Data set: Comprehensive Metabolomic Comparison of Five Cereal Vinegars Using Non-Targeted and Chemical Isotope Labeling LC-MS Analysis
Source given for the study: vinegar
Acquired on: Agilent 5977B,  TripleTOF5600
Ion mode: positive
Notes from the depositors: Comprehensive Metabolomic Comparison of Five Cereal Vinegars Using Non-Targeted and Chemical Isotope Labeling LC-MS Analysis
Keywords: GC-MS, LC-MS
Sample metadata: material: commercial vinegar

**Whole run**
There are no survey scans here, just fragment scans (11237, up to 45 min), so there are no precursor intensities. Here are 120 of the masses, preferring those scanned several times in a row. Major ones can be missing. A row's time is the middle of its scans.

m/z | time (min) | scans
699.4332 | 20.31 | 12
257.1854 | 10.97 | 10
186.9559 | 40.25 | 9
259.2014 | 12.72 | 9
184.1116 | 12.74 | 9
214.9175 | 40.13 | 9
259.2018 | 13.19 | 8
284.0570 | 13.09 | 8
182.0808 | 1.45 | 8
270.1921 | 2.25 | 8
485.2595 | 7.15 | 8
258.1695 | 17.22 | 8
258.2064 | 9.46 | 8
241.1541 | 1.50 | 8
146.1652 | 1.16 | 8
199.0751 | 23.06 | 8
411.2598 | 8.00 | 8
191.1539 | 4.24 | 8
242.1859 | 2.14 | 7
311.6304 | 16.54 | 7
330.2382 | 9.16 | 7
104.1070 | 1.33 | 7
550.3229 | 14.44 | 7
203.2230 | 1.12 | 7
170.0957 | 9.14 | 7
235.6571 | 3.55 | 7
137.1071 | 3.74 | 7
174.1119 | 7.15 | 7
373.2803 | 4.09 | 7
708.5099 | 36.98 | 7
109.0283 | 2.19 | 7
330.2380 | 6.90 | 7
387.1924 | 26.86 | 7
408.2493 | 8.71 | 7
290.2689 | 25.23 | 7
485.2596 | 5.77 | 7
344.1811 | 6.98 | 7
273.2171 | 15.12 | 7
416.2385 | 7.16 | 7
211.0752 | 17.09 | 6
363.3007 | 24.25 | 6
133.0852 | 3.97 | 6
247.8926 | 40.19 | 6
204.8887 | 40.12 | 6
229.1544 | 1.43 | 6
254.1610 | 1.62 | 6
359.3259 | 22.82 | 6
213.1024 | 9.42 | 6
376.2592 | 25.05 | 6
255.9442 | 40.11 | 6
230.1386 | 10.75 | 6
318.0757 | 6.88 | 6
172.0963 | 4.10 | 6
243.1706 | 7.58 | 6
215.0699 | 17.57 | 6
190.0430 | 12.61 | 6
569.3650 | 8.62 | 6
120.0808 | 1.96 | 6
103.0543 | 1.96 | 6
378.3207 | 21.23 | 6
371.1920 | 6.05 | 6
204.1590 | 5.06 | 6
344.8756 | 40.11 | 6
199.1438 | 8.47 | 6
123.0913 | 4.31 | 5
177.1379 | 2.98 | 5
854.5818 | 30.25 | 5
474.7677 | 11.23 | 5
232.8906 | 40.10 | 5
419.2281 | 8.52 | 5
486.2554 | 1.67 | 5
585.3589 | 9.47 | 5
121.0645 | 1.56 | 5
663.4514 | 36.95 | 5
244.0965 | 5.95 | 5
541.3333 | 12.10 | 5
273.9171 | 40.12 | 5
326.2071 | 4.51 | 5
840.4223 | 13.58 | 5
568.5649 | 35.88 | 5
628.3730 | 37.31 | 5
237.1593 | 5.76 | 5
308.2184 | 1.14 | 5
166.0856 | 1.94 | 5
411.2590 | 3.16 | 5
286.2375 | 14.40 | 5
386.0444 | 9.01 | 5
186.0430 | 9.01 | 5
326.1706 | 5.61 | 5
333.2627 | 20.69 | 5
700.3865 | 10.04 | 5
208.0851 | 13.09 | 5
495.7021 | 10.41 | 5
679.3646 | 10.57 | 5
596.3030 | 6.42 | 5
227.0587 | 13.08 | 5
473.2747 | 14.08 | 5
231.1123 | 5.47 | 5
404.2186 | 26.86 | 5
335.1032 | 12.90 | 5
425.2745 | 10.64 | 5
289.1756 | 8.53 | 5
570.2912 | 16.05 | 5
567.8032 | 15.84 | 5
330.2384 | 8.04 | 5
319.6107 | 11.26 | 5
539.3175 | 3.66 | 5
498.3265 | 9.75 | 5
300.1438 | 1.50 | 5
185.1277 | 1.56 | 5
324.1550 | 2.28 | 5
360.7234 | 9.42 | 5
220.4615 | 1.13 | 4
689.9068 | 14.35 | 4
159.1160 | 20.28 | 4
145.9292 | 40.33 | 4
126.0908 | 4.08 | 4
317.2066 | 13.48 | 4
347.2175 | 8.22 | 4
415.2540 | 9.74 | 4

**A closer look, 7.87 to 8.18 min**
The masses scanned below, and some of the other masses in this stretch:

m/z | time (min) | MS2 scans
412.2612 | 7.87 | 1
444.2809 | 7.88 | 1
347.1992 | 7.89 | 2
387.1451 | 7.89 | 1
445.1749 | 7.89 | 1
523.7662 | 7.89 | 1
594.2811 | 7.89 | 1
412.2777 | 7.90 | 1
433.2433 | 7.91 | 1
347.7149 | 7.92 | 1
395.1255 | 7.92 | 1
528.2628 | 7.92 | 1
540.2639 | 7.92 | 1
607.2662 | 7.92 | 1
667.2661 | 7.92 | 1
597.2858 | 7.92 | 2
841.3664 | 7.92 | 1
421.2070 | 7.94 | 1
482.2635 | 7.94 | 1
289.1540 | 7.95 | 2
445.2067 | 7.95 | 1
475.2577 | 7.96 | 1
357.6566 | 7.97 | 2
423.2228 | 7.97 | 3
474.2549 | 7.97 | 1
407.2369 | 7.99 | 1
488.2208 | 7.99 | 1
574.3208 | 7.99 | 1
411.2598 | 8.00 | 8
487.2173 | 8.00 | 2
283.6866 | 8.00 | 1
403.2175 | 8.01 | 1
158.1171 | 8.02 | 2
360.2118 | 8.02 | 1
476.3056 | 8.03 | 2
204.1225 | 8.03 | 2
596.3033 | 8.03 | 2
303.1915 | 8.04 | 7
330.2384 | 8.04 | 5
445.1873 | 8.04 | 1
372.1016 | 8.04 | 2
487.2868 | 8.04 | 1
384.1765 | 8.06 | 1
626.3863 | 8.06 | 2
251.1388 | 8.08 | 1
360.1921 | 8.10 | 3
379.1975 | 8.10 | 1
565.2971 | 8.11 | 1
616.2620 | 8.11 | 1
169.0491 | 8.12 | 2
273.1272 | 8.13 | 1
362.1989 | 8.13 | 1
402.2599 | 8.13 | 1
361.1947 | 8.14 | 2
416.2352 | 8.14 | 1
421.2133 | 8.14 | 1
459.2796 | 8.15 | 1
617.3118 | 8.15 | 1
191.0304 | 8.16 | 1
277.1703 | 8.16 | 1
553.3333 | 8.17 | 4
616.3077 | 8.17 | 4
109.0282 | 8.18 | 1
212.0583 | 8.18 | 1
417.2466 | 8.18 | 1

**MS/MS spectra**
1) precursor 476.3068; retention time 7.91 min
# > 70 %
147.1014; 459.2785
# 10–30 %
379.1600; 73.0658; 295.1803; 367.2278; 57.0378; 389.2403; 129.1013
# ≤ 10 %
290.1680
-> C20H46NO11+; most likely C20H42O11 as [M+NH4]+. No structure assigned. (p = 0.93). Class: Glycerolipids.
Fragment ions: 73.0658: C4H9O+; 147.1014: C7H15O3+; 459.2785: C20H43O11+ (NH3 lost)

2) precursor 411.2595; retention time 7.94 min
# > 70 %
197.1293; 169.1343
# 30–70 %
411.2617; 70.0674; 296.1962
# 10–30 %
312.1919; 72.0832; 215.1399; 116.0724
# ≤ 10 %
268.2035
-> C20H35N4O5+; most likely C20H34N4O5 as [M+H]+. No structure assigned. (p = 1.00).
Ranked candidates for C20H34N4O5 [M+H]+: CC(C)C(N)C(=O)N1CCCC1C(=O)NC(C(=O)N1CCCC1C(=O)O)C(C)C (in silico) (0.21); Pro-Val-Val-Pro, CC(C)C(NC(=O)C1CCCN1)C(=O)NC(C(=O)N1CCCC1C(=O)O)C(C)C (0.04); something else (0.75)
Fragment ions: 169.1343: C9H17N2O+; 197.1293: C10H17N2O2+; 215.1399: C10H19N2O3+ (C10H16N2O2 lost); 268.2035: C14H26N3O2+ (C6H9NO3 lost); 296.1962: C15H26N3O3+ (C5H9NO2 lost); 312.1919: C15H26N3O4+ (C5H9NO lost); 411.2617: C20H35N4O5+ precursor

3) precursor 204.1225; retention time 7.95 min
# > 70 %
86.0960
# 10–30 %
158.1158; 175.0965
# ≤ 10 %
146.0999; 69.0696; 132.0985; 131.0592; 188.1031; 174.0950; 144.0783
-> Tentative composition C9H18NO4+. Another ion of the same compound would help confirm this. (p = 0.73).
Fragment ions: 69.0696: C5H9+ (C4H9NO4 lost); 86.0960: C5H12N+ (C4H6O4 lost); 175.0965: C8H15O4+ (CH3N lost)

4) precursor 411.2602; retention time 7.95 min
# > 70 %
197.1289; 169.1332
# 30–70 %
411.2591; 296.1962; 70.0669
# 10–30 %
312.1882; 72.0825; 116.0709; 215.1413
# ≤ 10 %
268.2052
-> C20H35N4O5+; most likely C20H34N4O5 as [M+H]+. No structure assigned. (p = 1.00). Class: Polypeptides.
Ranked candidates for C20H34N4O5 [M+H]+: CC(C)C(N)C(=O)N1CCCC1C(=O)NC(C(=O)N1CCCC1C(=O)O)C(C)C (in silico) (0.21); Pro-Val-Val-Pro, CC(C)C(NC(=O)C1CCCN1)C(=O)NC(C(=O)N1CCCC1C(=O)O)C(C)C (0.04); something else (0.75)
Fragment ions: 116.0709: C5H10NO2+; 169.1332: C9H17N2O+; 197.1289: C10H17N2O2+; 215.1413: C13H17N3+•; 268.2052: C19H26N+; 296.1962: C15H26N3O3+ (C5H9NO2 lost); 411.2591: C20H35N4O5+ precursor

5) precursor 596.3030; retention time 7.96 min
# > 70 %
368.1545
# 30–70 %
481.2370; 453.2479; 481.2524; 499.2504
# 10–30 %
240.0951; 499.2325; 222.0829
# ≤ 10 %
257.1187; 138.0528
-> C29H43N5NaO7+; most likely C29H43N5O7 as [M+Na]+. No structure assigned. (p = 0.91). Class: Polypeptides. Another ion of the same compound would help confirm this.
Fragment ions: 138.0528: C5H9NNaO2+; 222.0829: C5H12N5O5+; 257.1187: C16H17O3+; 368.1545: C13H23N5NaO6+; 481.2370: C27H33N2O6+; 499.2504: C24H36N4NaO6+ (C5H7NO lost)

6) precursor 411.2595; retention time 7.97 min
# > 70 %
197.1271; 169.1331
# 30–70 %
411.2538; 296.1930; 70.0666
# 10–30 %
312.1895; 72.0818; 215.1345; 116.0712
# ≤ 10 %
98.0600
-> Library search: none. Formula: undetermined. Small ions: 116.0712 C5H10NO2+, 72.0818 C4H10N+.

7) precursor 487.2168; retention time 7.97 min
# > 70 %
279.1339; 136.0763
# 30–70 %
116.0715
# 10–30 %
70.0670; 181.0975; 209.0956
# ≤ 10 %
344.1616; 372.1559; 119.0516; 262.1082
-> C24H31N4O7+; most likely C24H30N4O7 as [M+H]+. No structure assigned. (p = 0.99). Class: Polypeptides.
Ranked candidates for C24H30N4O7 [M+H]+: O=C1CCC(C(=O)N2CCCC2C(=O)NC(Cc2ccc(O)cc2)C(=O)N2CCCC2C(=O)O)N1 (in silico) (0.14); something else (0.86)
Fragment ions: 116.0715: C5H10NO2+; 136.0763: C8H10NO+; 181.0975: C9H13N2O2+; 209.0956: C15H13O+; 262.1082: C14H16NO4+; 279.1339: C14H19N2O4+; 344.1616: C18H22N3O4+ (C6H9NO3 lost); 372.1559: C19H22N3O5+ (C5H9NO2 lost)

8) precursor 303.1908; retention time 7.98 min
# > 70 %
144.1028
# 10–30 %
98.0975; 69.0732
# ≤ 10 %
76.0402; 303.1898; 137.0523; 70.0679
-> C14H27N2O5+; most likely C14H26N2O5 as [M+H]+. No structure assigned. (p = 0.93). Class: Carboxylic acids and derivatives.
Fragment ions: 76.0402: C2H6NO2+; 98.0975: C6H12N+; 144.1028: C7H14NO2+ (C7H13NO3 lost); 303.1898: C14H27N2O5+ precursor

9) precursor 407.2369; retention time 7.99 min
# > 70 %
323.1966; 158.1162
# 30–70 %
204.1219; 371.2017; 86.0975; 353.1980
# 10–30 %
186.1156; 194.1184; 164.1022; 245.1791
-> Tentative composition C18H35N2O8+. Another ion of the same compound would help confirm this.

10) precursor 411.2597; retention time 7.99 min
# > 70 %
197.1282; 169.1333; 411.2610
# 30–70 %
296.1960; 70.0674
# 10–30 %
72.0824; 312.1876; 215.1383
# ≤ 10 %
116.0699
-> C20H35N4O5+; most likely C20H34N4O5 as [M+H]+. No structure assigned. (p = 1.00). Class: Polypeptides.
Ranked candidates for C20H34N4O5 [M+H]+: CC(C)C(N)C(=O)N1CCCC1C(=O)NC(C(=O)N1CCCC1C(=O)O)C(C)C (in silico) (0.21); Pro-Val-Val-Pro, CC(C)C(NC(=O)C1CCCN1)C(=O)NC(C(=O)N1CCCC1C(=O)O)C(C)C (0.04); something else (0.75)
Fragment ions: 116.0699: C5H10NO2+; 169.1333: C9H17N2O+; 197.1282: C10H17N2O2+; 215.1383: C10H19N2O3+ (C10H16N2O2 lost); 296.1960: C15H26N3O3+ (C5H9NO2 lost); 411.2610: C20H35N4O5+ precursor

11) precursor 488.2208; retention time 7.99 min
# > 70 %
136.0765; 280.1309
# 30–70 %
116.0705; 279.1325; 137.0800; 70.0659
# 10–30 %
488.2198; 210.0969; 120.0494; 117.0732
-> C24H31N4O7+; most likely C24H30N4O7 as [M+H]+. No structure assigned. The selected precursor is its M+1 isotope peak. (p = 0.91)

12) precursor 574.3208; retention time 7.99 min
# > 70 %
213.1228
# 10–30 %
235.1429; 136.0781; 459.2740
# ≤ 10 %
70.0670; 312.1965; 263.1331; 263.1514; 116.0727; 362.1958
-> Elutes with scan 5, and together they fit one molecule, C29H43N5O7, as [M+Na]+ there and [M+H]+ here. So this ion is probably C29H44N5O7+.
Fragment ions: 213.1228: C10H17N2O3+; 263.1514: C13H19N4O2+; 312.1965: C20H26NO2+; 362.1958: C20H28NO5+

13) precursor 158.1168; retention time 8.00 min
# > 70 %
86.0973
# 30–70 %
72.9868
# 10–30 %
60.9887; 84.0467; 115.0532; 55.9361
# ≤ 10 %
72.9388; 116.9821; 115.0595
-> C8H16NO2+; most likely C8H15NO2 as [M+H]+. No structure assigned.

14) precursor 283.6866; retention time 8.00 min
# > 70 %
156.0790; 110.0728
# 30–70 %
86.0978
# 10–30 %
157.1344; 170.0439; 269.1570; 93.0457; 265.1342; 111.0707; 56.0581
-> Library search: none. Formula: undetermined.

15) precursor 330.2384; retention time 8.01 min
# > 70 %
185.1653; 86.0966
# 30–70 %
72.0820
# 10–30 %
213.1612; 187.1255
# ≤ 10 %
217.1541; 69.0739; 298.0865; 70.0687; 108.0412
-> C16H32N3O4+; most likely C16H31N3O4 as [M+H]+. No structure assigned. (p = 0.97).
Ranked candidates for C16H31N3O4 [M+H]+: Leu-Val-Val, CC(C)CC(N)C(=O)NC(C(=O)NC(C(=O)O)C(C)C)C(C)C (0.11); Ile-Val-Val, CCC(C)C(N)C(=O)NC(C(=O)NC(C(=O)O)C(C)C)C(C)C (0.05); Val-Ile-Val, CCC(C)C(NC(=O)C(N)C(C)C)C(=O)NC(C(=O)O)C(C)C (0.05); Val-Leu-Val, CC(C)CC(NC(=O)C(N)C(C)C)C(=O)NC(C(=O)O)C(C)C (0.03); something else (0.76)
Fragment ions: 72.0820: C4H10N+; 86.0966: C5H12N+; 185.1653: C10H21N2O+ (C6H11NO3 lost); 213.1612: C11H21N2O2+ (C5H11NO2 lost); 217.1541: C10H21N2O3+ (C6H11NO lost)

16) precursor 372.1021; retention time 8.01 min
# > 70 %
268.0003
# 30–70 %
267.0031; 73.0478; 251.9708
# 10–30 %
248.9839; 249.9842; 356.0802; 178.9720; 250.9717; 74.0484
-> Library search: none. Formula: undetermined.

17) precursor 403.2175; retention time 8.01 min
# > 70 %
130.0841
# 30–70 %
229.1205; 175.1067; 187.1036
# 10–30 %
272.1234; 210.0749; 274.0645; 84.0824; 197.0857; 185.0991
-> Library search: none. Formula: undetermined.

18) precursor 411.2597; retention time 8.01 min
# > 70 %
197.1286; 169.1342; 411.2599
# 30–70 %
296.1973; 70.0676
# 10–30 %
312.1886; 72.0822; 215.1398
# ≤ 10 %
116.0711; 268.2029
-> C20H35N4O5+; most likely C20H34N4O5 as [M+H]+. No structure assigned. (p = 1.00).
Ranked candidates for C20H34N4O5 [M+H]+: CC(C)C(N)C(=O)N1CCCC1C(=O)NC(C(=O)N1CCCC1C(=O)O)C(C)C (in silico) (0.21); Pro-Val-Val-Pro, CC(C)C(NC(=O)C1CCCN1)C(=O)NC(C(=O)N1CCCC1C(=O)O)C(C)C (0.04); something else (0.75)
Fragment ions: 116.0711: C5H10NO2+; 169.1342: C9H17N2O+; 197.1286: C10H17N2O2+; 215.1398: C10H19N2O3+ (C10H16N2O2 lost); 296.1973: C15H26N3O3+ (C5H9NO2 lost); 411.2599: C20H35N4O5+ precursor

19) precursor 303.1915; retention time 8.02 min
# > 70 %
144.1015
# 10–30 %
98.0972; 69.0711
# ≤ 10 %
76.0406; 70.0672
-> C14H27N2O5+; most likely C14H26N2O5 as [M+H]+. No structure assigned. (p = 0.93). Class: Carboxylic acids and derivatives.
Fragment ions: 69.0711: C5H9+; 98.0972: C6H12N+; 144.1015: C7H14NO2+ (C7H13NO3 lost)

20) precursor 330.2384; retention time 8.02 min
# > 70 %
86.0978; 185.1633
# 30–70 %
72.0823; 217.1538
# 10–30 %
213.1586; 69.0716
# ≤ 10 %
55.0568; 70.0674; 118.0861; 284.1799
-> The ion is C16H32N3O4+. This scan alone may not settle the call.

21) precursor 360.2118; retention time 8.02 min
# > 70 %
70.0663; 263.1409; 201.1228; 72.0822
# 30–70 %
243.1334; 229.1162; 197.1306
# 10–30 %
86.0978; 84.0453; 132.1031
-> Tentatively Val-Glu-Ile, CCC(C)C(NC(=O)C(CCC(=O)O)NC(=O)C(N)C(C)C)C(=O)O or a related isomer (C16H29N3O6, [M+H]+). (p = 0.50).
Fragment ions: 70.0663: C4H8N+; 84.0453: C4H6NO+; 132.1031: C6H14NO2+; 201.1228: C9H17N2O3+ (C7H13NO3 lost); 243.1334: C11H19N2O4+ (C5H11NO2 lost); 263.1409: C14H19N2O3+

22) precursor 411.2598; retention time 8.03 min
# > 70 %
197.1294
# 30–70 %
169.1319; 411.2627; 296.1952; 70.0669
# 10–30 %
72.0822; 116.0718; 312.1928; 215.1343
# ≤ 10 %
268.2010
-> Tentative composition C20H35N4O5+. Another ion of the same compound would help confirm this.

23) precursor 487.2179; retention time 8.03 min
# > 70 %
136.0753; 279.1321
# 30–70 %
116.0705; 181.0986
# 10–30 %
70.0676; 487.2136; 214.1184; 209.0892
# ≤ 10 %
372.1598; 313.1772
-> C24H31N4O7+; most likely C24H30N4O7 as [M+H]+. No structure assigned. (p = 0.98). Class: Polypeptides.
Ranked candidates for C24H30N4O7 [M+H]+: O=C1CCC(C(=O)N2CCCC2C(=O)NC(Cc2ccc(O)cc2)C(=O)N2CCCC2C(=O)O)N1 (in silico) (0.14); something else (0.86)
Fragment ions: 116.0705: C5H10NO2+; 136.0753: C8H10NO+; 181.0986: C9H13N2O2+; 209.0892: C5H13N4O5+; 214.1184: C9H16N3O3+; 313.1772: C15H25N2O5+ (C9H6N2O2 lost)

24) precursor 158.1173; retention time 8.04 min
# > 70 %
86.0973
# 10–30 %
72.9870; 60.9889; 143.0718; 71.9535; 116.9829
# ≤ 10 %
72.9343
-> C8H16NO2+; most likely C8H15NO2 as [M+H]+. No structure assigned. (p = 0.85).
Fragment ions: 86.0973: C5H12N+ (C3H4O2 lost)

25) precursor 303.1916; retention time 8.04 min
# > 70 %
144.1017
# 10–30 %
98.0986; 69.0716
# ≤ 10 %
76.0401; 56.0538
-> C14H27N2O5+; most likely C14H26N2O5 as [M+H]+. No structure assigned. (p = 0.93). Class: Carboxylic acids and derivatives.
Fragment ions: 76.0401: C2H6NO2+; 144.1017: C7H14NO2+ (C7H13NO3 lost)

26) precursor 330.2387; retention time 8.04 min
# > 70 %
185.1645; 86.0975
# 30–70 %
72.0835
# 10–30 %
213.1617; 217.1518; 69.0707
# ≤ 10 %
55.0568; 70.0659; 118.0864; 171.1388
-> C16H32N3O4+; most likely C16H31N3O4 as [M+H]+. No structure assigned. (p = 0.98).
Ranked candidates for C16H31N3O4 [M+H]+: Leu-Val-Val, CC(C)CC(N)C(=O)NC(C(=O)NC(C(=O)O)C(C)C)C(C)C (0.11); Ile-Val-Val, CCC(C)C(N)C(=O)NC(C(=O)NC(C(=O)O)C(C)C)C(C)C (0.05); Val-Ile-Val, CCC(C)C(NC(=O)C(N)C(C)C)C(=O)NC(C(=O)O)C(C)C (0.05); Val-Leu-Val, CC(C)CC(NC(=O)C(N)C(C)C)C(=O)NC(C(=O)O)C(C)C (0.03); something else (0.76)
Fragment ions: 69.0707: C5H9+; 70.0659: C4H8N+; 86.0975: C5H12N+; 118.0864: C5H12NO2+; 185.1645: C10H21N2O+ (C6H11NO3 lost)

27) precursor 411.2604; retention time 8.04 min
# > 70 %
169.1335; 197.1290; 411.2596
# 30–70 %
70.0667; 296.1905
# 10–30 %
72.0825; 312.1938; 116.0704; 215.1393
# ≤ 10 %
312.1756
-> C20H35N4O5+; most likely C20H34N4O5 as [M+H]+. No structure assigned. (p = 1.00). Class: Polypeptides.
Ranked candidates for C20H34N4O5 [M+H]+: CC(C)C(N)C(=O)N1CCCC1C(=O)NC(C(=O)N1CCCC1C(=O)O)C(C)C (in silico) (0.21); Pro-Val-Val-Pro, CC(C)C(NC(=O)C1CCCN1)C(=O)NC(C(=O)N1CCCC1C(=O)O)C(C)C (0.04); something else (0.75)
Fragment ions: 116.0704: C5H10NO2+; 169.1335: C9H17N2O+; 197.1290: C10H17N2O2+; 215.1393: C10H19N2O3+ (C10H16N2O2 lost); 296.1905: C19H24N2O+•; 411.2596: C20H35N4O5+ precursor

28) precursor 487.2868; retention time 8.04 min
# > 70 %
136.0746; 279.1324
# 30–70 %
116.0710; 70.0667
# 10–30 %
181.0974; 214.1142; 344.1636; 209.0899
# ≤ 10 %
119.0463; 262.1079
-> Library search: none. Formula: undetermined. Small ions: 116.0710 C5H10NO2+.

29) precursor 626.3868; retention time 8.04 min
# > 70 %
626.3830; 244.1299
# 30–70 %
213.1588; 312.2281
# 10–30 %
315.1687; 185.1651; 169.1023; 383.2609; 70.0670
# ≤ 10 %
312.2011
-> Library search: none. Formula: undetermined. Small ions: 169.1023 C13H13+.

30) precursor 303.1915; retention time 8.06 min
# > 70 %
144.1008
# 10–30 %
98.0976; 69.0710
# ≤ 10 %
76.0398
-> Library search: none. Formula: undetermined. Small ions: 98.0976 C6H12N+, 76.0398 C2H6NO2+, 69.0710 C5H9+.

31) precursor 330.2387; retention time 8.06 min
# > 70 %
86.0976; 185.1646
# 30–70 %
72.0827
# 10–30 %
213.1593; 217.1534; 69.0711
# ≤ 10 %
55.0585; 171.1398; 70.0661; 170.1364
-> C16H32N3O4+; most likely C16H31N3O4 as [M+H]+. No structure assigned. This scan alone may not settle the call. (p = 0.89).
Ranked candidates for C16H31N3O4 [M+H]+: Leu-Val-Val, CC(C)CC(N)C(=O)NC(C(=O)NC(C(=O)O)C(C)C)C(C)C (0.09); Ile-Val-Val, CCC(C)C(N)C(=O)NC(C(=O)NC(C(=O)O)C(C)C)C(C)C (0.04); Val-Ile-Val, CCC(C)C(NC(=O)C(N)C(C)C)C(=O)NC(C(=O)O)C(C)C (0.04); Val-Leu-Val, CC(C)CC(NC(=O)C(N)C(C)C)C(=O)NC(C(=O)O)C(C)C (0.03); something else (0.80)
Fragment ions: 70.0661: C4H8N+; 86.0976: C5H12N+; 185.1646: C10H21N2O+ (C6H11NO3 lost); 213.1593: C11H21N2O2+ (C5H11NO2 lost)

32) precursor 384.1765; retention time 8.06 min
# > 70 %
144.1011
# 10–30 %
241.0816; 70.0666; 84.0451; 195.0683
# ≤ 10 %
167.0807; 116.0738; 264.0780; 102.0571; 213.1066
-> Tentative composition C17H26N3O7+. (p = 0.79).
Fragment ions: 84.0451: C4H6NO+; 144.1011: C7H14NO2+; 167.0807: C8H11N2O2+; 195.0683: C13H9NO+•; 241.0816: C10H13N2O5+ (C7H13NO2 lost)

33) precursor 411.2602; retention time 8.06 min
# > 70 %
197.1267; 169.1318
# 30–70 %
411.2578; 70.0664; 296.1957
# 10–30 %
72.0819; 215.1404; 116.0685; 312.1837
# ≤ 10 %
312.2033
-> C20H35N4O5+; most likely C20H34N4O5 as [M+H]+. No structure assigned.

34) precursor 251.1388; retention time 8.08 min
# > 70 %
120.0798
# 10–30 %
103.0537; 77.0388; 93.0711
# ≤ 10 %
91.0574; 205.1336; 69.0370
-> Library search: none. Formula: undetermined. Small ions: 103.0537 C8H7+, 93.0711 C7H9+, 77.0388 C6H5+.

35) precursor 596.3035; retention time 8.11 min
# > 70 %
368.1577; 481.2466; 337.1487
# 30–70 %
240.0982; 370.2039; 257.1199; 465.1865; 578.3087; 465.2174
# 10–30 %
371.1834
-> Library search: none. Formula: undetermined.

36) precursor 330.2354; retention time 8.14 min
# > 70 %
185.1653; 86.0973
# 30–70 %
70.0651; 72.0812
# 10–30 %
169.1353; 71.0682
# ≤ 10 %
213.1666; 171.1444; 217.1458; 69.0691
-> Tentative composition C16H32N3O4+. This scan alone may not settle the call. (p = 0.66).
Ranked candidates for C16H31N3O4 [M+H]+: Val-Val-Ile, CCC(C)C(NC(=O)C(NC(=O)C(N)C(C)C)C(C)C)C(=O)O (0.13); Val-Ile-Val, CCC(C)C(NC(=O)C(N)C(C)C)C(=O)NC(C(=O)O)C(C)C (0.08); something else (0.79)
Fragment ions: 69.0691: C5H9+; 70.0651: C4H8N+; 72.0812: C4H10N+; 86.0973: C5H12N+; 185.1653: C10H21N2O+ (C6H11NO3 lost)

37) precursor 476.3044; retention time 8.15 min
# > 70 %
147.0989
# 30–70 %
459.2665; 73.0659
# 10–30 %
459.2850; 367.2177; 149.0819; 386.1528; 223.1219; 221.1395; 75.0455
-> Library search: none. Formula: undetermined. Small ions: 73.0659 C4H9O+.

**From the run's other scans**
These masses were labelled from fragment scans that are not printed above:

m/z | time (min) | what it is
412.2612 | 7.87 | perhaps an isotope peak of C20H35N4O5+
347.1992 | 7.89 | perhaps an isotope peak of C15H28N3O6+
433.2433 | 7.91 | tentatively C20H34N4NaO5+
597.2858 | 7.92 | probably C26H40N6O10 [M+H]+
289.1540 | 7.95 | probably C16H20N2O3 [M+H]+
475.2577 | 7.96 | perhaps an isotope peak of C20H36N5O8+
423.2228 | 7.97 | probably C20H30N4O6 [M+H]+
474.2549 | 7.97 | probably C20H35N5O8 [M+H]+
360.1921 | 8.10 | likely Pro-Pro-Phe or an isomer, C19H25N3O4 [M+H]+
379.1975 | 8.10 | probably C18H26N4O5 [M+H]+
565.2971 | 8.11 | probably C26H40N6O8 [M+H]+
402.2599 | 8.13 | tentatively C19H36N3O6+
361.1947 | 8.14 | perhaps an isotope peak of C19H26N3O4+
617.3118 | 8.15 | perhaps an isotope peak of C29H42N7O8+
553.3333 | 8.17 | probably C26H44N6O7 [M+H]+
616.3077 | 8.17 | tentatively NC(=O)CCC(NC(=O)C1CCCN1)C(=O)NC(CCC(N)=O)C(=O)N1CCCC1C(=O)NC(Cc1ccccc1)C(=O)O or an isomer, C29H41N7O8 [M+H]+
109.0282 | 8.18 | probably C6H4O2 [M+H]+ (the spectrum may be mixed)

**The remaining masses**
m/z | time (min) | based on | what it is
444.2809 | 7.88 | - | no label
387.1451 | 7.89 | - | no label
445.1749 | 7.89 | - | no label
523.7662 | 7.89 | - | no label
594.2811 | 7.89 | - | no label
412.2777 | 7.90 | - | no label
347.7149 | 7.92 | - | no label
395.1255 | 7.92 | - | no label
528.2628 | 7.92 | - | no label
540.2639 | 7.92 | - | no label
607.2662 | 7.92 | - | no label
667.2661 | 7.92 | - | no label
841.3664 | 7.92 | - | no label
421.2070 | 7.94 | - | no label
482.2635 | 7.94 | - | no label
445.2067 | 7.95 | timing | probably [M+Na]+ of the molecule that gives 423.2228 (C20H30N4O6)
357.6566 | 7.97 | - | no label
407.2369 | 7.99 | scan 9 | tentatively C18H35N2O8+
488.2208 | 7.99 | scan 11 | perhaps an isotope peak of C24H31N4O7+
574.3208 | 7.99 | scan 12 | probably C29H43N5O7 [M+H]+
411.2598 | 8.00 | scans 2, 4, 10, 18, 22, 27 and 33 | probably C20H34N4O5 [M+H]+
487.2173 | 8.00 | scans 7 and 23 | probably C24H30N4O7 [M+H]+
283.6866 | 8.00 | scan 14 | no label
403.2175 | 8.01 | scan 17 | no label
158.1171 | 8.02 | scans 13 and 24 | probably C8H15NO2 [M+H]+
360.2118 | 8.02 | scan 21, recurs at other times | tentatively Val-Glu-Ile or an isomer, C16H29N3O6 [M+H]+ (perhaps background, or a peak's tail)
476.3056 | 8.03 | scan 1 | probably C20H42O11 [M+NH4]+
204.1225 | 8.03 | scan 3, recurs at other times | tentatively C9H18NO4+ (perhaps background, or a peak's tail)
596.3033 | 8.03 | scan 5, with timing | probably [M+Na]+ of the molecule that gives 574.3208 (C29H43N5O7)
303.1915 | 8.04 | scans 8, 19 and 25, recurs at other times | probably C14H26N2O5 [M+H]+ (perhaps background, or a peak's tail)
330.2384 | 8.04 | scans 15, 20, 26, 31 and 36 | probably C16H31N3O4 [M+H]+
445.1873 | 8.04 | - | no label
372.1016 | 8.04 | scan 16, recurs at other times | no label (perhaps background, or a peak's tail)
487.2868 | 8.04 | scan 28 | no label
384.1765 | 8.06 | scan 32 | tentatively C17H26N3O7+
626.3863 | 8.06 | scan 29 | no label
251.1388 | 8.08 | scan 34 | no label
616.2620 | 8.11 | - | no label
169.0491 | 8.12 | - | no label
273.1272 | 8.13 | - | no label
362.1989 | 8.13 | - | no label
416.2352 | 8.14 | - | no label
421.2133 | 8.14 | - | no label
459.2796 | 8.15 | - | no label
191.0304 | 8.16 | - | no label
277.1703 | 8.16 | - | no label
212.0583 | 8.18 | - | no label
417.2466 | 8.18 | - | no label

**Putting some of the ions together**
- At 7.97 min, 2 masses probably come from one molecule, C20H30N4O6: 423.2228 [M+H]+ and 445.2067 [M+Na]+.
- At 7.99 min, 2 masses probably come from one molecule, C29H43N5O7: 574.3208 [M+H]+ and 596.3033 [M+Na]+.